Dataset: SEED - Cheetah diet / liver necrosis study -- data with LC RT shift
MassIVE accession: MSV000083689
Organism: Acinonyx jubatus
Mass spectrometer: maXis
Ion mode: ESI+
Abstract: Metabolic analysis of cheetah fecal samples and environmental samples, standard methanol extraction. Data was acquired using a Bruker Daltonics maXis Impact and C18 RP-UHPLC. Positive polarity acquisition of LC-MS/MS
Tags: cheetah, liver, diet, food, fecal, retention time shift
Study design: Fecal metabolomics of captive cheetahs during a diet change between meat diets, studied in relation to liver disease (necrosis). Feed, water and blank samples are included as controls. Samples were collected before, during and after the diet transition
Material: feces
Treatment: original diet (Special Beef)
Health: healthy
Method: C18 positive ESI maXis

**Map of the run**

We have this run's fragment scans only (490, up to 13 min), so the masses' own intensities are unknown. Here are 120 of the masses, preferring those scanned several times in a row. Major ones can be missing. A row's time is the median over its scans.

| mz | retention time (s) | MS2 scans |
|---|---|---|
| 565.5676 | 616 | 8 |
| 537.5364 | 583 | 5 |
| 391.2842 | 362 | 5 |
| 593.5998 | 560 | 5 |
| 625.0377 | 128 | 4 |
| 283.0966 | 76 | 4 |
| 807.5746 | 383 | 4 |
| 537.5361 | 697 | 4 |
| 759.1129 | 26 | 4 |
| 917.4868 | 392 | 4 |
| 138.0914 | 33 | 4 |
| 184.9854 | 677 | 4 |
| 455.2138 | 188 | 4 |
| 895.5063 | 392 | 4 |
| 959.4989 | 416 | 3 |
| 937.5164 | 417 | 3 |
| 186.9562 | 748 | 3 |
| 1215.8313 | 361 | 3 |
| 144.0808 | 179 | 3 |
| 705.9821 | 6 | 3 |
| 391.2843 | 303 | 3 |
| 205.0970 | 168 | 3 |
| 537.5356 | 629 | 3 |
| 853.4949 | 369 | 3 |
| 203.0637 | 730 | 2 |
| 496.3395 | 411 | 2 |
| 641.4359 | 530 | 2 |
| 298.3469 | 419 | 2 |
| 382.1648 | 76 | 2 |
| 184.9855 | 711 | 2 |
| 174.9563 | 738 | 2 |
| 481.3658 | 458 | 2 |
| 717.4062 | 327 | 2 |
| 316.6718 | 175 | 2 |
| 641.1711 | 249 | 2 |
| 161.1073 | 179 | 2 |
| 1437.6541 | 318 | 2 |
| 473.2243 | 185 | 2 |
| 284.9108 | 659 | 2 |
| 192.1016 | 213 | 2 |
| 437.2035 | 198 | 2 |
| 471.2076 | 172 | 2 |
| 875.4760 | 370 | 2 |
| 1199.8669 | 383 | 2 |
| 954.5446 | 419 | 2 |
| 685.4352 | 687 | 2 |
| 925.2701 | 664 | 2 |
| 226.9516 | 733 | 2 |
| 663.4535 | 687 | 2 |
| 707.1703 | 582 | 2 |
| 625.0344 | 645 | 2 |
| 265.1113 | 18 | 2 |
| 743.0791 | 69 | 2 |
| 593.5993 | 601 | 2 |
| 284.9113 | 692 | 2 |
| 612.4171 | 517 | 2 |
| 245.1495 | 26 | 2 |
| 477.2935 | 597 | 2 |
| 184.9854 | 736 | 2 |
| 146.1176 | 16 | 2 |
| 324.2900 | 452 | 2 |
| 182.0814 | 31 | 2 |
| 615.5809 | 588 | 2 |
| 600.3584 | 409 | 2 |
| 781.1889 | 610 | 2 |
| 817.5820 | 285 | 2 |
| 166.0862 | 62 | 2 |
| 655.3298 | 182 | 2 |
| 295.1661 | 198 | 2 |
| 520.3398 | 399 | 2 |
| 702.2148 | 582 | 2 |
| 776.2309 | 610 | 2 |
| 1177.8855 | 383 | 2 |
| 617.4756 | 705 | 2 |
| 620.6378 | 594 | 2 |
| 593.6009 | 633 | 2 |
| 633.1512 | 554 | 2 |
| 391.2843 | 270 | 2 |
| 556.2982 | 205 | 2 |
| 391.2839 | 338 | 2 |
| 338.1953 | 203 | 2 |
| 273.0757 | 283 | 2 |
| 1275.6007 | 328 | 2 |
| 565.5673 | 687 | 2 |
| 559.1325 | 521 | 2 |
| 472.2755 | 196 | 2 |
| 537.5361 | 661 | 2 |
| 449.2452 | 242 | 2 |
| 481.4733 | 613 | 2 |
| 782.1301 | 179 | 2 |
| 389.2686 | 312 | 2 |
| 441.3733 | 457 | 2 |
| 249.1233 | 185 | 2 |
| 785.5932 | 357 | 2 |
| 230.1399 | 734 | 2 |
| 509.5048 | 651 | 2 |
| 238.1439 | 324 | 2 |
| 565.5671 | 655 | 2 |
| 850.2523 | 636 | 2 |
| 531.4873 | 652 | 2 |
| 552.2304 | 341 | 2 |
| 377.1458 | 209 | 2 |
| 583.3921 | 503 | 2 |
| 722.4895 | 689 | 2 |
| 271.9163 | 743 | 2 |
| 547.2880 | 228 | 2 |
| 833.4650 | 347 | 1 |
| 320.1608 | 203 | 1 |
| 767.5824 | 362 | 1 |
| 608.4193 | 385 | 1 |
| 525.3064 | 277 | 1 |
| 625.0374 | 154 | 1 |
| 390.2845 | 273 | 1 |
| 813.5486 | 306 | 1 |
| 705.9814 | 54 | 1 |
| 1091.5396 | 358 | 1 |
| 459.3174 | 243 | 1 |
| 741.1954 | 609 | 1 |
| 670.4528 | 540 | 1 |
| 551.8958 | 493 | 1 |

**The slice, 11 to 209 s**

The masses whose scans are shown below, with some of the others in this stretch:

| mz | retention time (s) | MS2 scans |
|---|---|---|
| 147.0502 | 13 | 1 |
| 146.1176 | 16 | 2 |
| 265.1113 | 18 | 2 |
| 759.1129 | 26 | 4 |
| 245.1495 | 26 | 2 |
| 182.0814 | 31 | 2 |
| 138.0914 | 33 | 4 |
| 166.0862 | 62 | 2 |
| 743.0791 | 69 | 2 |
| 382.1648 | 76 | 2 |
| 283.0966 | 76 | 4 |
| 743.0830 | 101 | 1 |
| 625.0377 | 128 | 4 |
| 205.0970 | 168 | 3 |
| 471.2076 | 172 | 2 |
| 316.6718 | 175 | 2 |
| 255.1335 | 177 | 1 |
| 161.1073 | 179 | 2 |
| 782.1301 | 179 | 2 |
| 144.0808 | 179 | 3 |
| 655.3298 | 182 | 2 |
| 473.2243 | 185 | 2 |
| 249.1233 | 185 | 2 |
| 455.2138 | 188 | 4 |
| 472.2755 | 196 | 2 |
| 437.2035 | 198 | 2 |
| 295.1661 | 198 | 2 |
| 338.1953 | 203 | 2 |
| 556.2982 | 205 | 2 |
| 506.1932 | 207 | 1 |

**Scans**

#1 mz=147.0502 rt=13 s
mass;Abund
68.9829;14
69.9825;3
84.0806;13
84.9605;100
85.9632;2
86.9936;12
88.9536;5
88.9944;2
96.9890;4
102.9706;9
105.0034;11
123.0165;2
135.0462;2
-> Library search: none. Formula: undetermined. Losses from the precursor: C3H6 to 105.0034.

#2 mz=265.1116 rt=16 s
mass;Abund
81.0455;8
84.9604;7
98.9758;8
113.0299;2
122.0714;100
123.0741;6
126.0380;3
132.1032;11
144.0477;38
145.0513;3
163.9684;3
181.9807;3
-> Putatively Thiamine (C12H17N4OS, [M]+): Cc1ncc(C[n+]2csc(CCO)c2C)c(=N)[nH]1.
Peak assignments:
  81.0455 = C4H5N2+
  122.0714 = C6H8N3+ (*Cc1cnc(C)[nH]c1=N)
  126.0380 = C6H8NS+
  144.0477 = C6H10NOS+

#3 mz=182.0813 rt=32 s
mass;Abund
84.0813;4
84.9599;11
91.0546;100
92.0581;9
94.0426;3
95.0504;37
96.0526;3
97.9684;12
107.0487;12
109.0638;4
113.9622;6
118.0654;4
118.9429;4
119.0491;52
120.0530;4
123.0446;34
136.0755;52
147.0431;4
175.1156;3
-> Putatively Tyrosine (C9H11NO3, [M+H]+): NC(Cc1ccc(O)cc1)C(=O)O Ambiguous: 3-Hydroxyphenylalanine (NC(Cc1cccc(O)c1)C(=O)O) fits too.
Peak assignments:
  91.0546 = C7H7+
  119.0491 = C8H7O+
  123.0446 = C7H7O2+
  136.0755 = C8H10NO+

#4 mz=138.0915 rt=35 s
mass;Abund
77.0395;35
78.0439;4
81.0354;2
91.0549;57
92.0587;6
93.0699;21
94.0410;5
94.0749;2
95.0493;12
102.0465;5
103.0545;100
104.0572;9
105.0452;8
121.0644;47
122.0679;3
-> Putatively Tyramine (C8H11NO, [M+H]+): NCCc1ccc(O)cc1.
Peak assignments:
  77.0395 = C6H5+ phenyl
  91.0549 = C7H7+ benzyl/tropylium
  93.0699 = C7H9+
  95.0493 = C6H7O+
  103.0545 = C8H7+
  121.0644 = C8H9O+

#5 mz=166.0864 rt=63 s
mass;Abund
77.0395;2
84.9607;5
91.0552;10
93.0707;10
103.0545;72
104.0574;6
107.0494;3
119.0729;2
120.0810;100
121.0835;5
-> Phenylalanine, C9H11NO2, [M+H]+, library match (level 2). SMILES NC(Cc1ccccc1)C(=O)O.
Peak assignments:
  91.0552 = C7H7+ benzyl/tropylium
  93.0707 = C7H9+ (*Cc1ccccc1)
  103.0545 = C8H7+
  107.0494 = C7H7O+
  120.0810 = C8H10N+ phenylalanine immonium

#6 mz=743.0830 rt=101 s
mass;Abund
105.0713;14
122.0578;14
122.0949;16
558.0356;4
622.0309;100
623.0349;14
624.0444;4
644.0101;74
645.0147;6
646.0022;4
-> C33H18ClF2N8O9+ fits the precursor's mass; [M+H]+ of C33H17ClF2N8O9. Structure not assigned.

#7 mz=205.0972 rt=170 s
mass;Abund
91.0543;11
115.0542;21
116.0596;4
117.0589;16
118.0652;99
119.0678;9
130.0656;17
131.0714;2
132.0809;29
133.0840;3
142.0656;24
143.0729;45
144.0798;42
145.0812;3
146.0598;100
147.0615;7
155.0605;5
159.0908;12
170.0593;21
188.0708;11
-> [M+H]+ of Tryptophan (C11H12N2O2); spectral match. NC(Cc1c[nH]c2ccccc12)C(=O)O.
Peak assignments:
  91.0543 = C7H7+
  115.0542 = C9H7+
  118.0652 = C8H8N+ (*c1c[nH]c2ccccc12)
  130.0656 = C9H8N+ indolylmethyl (quinolinium)
  132.0809 = C9H10N+ (*Cc1c[nH]c2ccccc12)
  142.0656 = C10H8N+
  143.0729 = C10H9N+•
  146.0598 = C9H8NO+
  170.0593 = C11H8NO+
  188.0708 = C11H10NO2+

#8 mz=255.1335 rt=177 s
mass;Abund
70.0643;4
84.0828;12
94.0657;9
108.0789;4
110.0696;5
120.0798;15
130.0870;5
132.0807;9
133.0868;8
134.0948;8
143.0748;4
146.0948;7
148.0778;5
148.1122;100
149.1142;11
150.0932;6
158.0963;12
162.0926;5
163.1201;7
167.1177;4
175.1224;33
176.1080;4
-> The ion is C12H19N2O4+. Another ion of the same compound would help confirm this. Estimated probability 0.97.
Peak assignments:
  94.0657 = C6H8N+
  130.0870 = C6H12NO2+
  132.0807 = C9H10N+
  133.0868 = C6H13O3+
  148.1122 = C10H14N+
  158.0963 = C11H12N+
  175.1224 = C11H15N2+
  176.1080 = C11H14NO+

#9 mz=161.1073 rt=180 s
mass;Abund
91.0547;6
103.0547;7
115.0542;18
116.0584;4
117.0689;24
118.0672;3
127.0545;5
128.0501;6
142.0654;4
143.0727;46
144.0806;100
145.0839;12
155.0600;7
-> Likely Tryptamine, NCCc1c[nH]c2ccccc12 (C10H12N2, [M+H]+). Estimated probability 0.83.
Peak assignments:
  91.0547 = C7H7+
  103.0547 = C8H7+
  115.0542 = C9H7+
  143.0727 = C10H9N+•
  144.0806 = C10H10N+
Ranked candidates for C10H12N2 [M+H]+:
  83% Tryptamine, NCCc1c[nH]c2ccccc12
  17% not listed

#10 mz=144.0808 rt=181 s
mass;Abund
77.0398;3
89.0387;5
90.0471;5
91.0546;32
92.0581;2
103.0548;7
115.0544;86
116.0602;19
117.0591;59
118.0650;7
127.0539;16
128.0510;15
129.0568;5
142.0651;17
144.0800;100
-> Elutes with scan 9, and together they fit one molecule, C10H12N2, as [M+H]+ there and [M+H-NH3]+ here. The ion is then C10H10N+.
Peak assignments:
  89.0387 = C7H5+
  91.0546 = C7H7+
  103.0548 = C8H7+
  115.0544 = C9H7+
  127.0539 = C10H7+
  144.0800 = precursor

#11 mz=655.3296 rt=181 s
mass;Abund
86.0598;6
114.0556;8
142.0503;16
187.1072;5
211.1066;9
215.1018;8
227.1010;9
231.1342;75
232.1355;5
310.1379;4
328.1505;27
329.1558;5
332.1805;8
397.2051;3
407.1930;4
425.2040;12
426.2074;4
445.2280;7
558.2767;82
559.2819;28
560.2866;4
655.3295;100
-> Likely formula C29H46N6O11 ([M+H]+, ion C29H47N6O11+). Estimated probability 0.96.
Peak assignments:
  86.0598 = C4H8NO+
  114.0556 = C5H8NO2+
  142.0503 = C6H8NO3+
  187.1072 = C8H15N2O3+
  211.1066 = C8H13N5O2+•
  215.1018 = C7H13N5O3+•
  231.1342 = C10H19N2O4+
  328.1505 = C14H22N3O6+
  332.1805 = C12H24N6O5+•
  397.2051 = C13H29N6O8+
  407.1930 = C19H27N4O6+
  425.2040 = C19H29N4O7+
  558.2767 = C24H40N5O10+
  655.3295 = precursor
Ranked candidates for C29H46N6O11 [M+H]+:
  16% CC(C)C(NC(=O)C1CC(O)CN1C(=O)C(NC(=O)C1CC(O)CN1C(=O)C1CC(O)CN1C(=O)C1CCCN1)C(C)O)C(=O)O (in silico)
  84% not listed

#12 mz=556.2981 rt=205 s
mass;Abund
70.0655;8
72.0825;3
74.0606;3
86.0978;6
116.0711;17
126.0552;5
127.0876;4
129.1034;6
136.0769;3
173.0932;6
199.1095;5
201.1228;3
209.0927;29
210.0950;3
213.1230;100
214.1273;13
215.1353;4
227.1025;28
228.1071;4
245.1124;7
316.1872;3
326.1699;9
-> Likely formula C25H41N5O9 ([M+H]+, ion C25H42N5O9+). Estimated probability 0.97.
Peak assignments:
  70.0655 = C4H8N+
  116.0711 = C5H10NO2+
  126.0552 = C6H8NO2+
  127.0876 = C6H11N2O+
  173.0932 = C7H13N2O3+
  209.0927 = C10H13N2O3+
  213.1230 = C10H17N2O3+
  227.1025 = C10H15N2O4+
Ranked candidates for C25H41N5O9 [M+H]+:
  21% CC(=O)NC(C(=O)NC(C(=O)NC(C(=O)N1CCCC1C(=O)N1CCCC1C(=O)O)C(C)C)C(C)O)C(C)O (in silico)
  79% not listed

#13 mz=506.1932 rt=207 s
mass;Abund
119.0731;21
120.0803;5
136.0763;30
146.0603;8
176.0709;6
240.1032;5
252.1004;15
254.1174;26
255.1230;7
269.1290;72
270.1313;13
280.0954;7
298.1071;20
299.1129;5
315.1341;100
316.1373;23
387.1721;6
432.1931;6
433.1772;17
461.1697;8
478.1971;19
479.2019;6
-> Likely formula C27H27N3O7 ([M+H]+, ion C27H28N3O7+). Estimated probability 0.99.
Peak assignments:
  119.0731 = C8H9N+•
  120.0803 = C8H10N+
  136.0763 = C8H10NO+
  146.0603 = C9H8NO+
  176.0709 = C10H10NO2+
  254.1174 = C16H16NO2+
  269.1290 = C16H17N2O2+
  298.1071 = C17H16NO4+
  315.1341 = C17H19N2O4+
  433.1772 = C25H25N2O5+
  461.1697 = C26H25N2O6+
  478.1971 = C26H28N3O6+
Ranked candidates for C27H27N3O7 [M+H]+:
  14% NC1Cc2ccc(O)c(c2)Oc2ccc(cc2)CC(C(=O)O)NC(=O)C(Cc2ccc(O)cc2)NC1=O (in silico)
  3% NC1Cc2ccc(cc2)Oc2cc(ccc2O)CC(C(=O)O)N=C(O)C(Cc2ccc(O)cc2)N=C1O (in silico)
  83% not listed

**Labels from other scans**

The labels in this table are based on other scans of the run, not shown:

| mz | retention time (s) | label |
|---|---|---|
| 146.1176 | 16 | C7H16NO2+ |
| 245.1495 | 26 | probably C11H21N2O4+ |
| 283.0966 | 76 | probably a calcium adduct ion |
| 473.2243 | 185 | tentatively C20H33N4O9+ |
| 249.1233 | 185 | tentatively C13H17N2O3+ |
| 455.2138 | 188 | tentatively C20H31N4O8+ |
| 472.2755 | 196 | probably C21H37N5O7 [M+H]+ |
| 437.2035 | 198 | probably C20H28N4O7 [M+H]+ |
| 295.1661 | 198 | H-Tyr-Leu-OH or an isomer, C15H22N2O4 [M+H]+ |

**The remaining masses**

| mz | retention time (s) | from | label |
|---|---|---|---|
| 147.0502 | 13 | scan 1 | unlabelled |
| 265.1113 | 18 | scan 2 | putatively Thiamine, C12H17N4OS [M]+ |
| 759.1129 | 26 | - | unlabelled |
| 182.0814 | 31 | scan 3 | putatively Tyrosine or an isomer, C9H11NO3 [M+H]+ |
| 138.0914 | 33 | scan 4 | putatively Tyramine, C8H11NO [M+H]+ |
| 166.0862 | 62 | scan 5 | putatively Phenylalanine, C9H11NO2 [M+H]+ |
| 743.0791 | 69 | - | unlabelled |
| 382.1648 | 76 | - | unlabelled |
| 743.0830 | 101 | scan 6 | probably C33H17ClF2N8O9 [M+H]+ |
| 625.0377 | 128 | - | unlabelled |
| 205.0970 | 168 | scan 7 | putatively Tryptophan, C11H12N2O2 [M+H]+ |
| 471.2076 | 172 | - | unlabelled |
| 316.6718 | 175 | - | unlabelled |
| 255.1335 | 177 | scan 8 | probably C12H19N2O4+ |
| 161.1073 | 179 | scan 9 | likely Tryptamine, C10H12N2 [M+H]+ |
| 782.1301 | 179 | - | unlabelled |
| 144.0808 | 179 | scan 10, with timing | probably [M+H-NH3]+ of the molecule that gives 161.1073 (likely Tryptamine) |
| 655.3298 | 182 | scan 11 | probably C29H46N6O11 [M+H]+ |
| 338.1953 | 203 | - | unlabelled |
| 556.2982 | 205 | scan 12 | probably C25H41N5O9 [M+H]+ |
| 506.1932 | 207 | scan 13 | probably C27H27N3O7 [M+H]+ |

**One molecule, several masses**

- At 179 s, 2 masses probably come from one molecule, likely Tryptamine (C10H12N2): 161.1073 [M+H]+ and 144.0808 [M+H-NH3]+.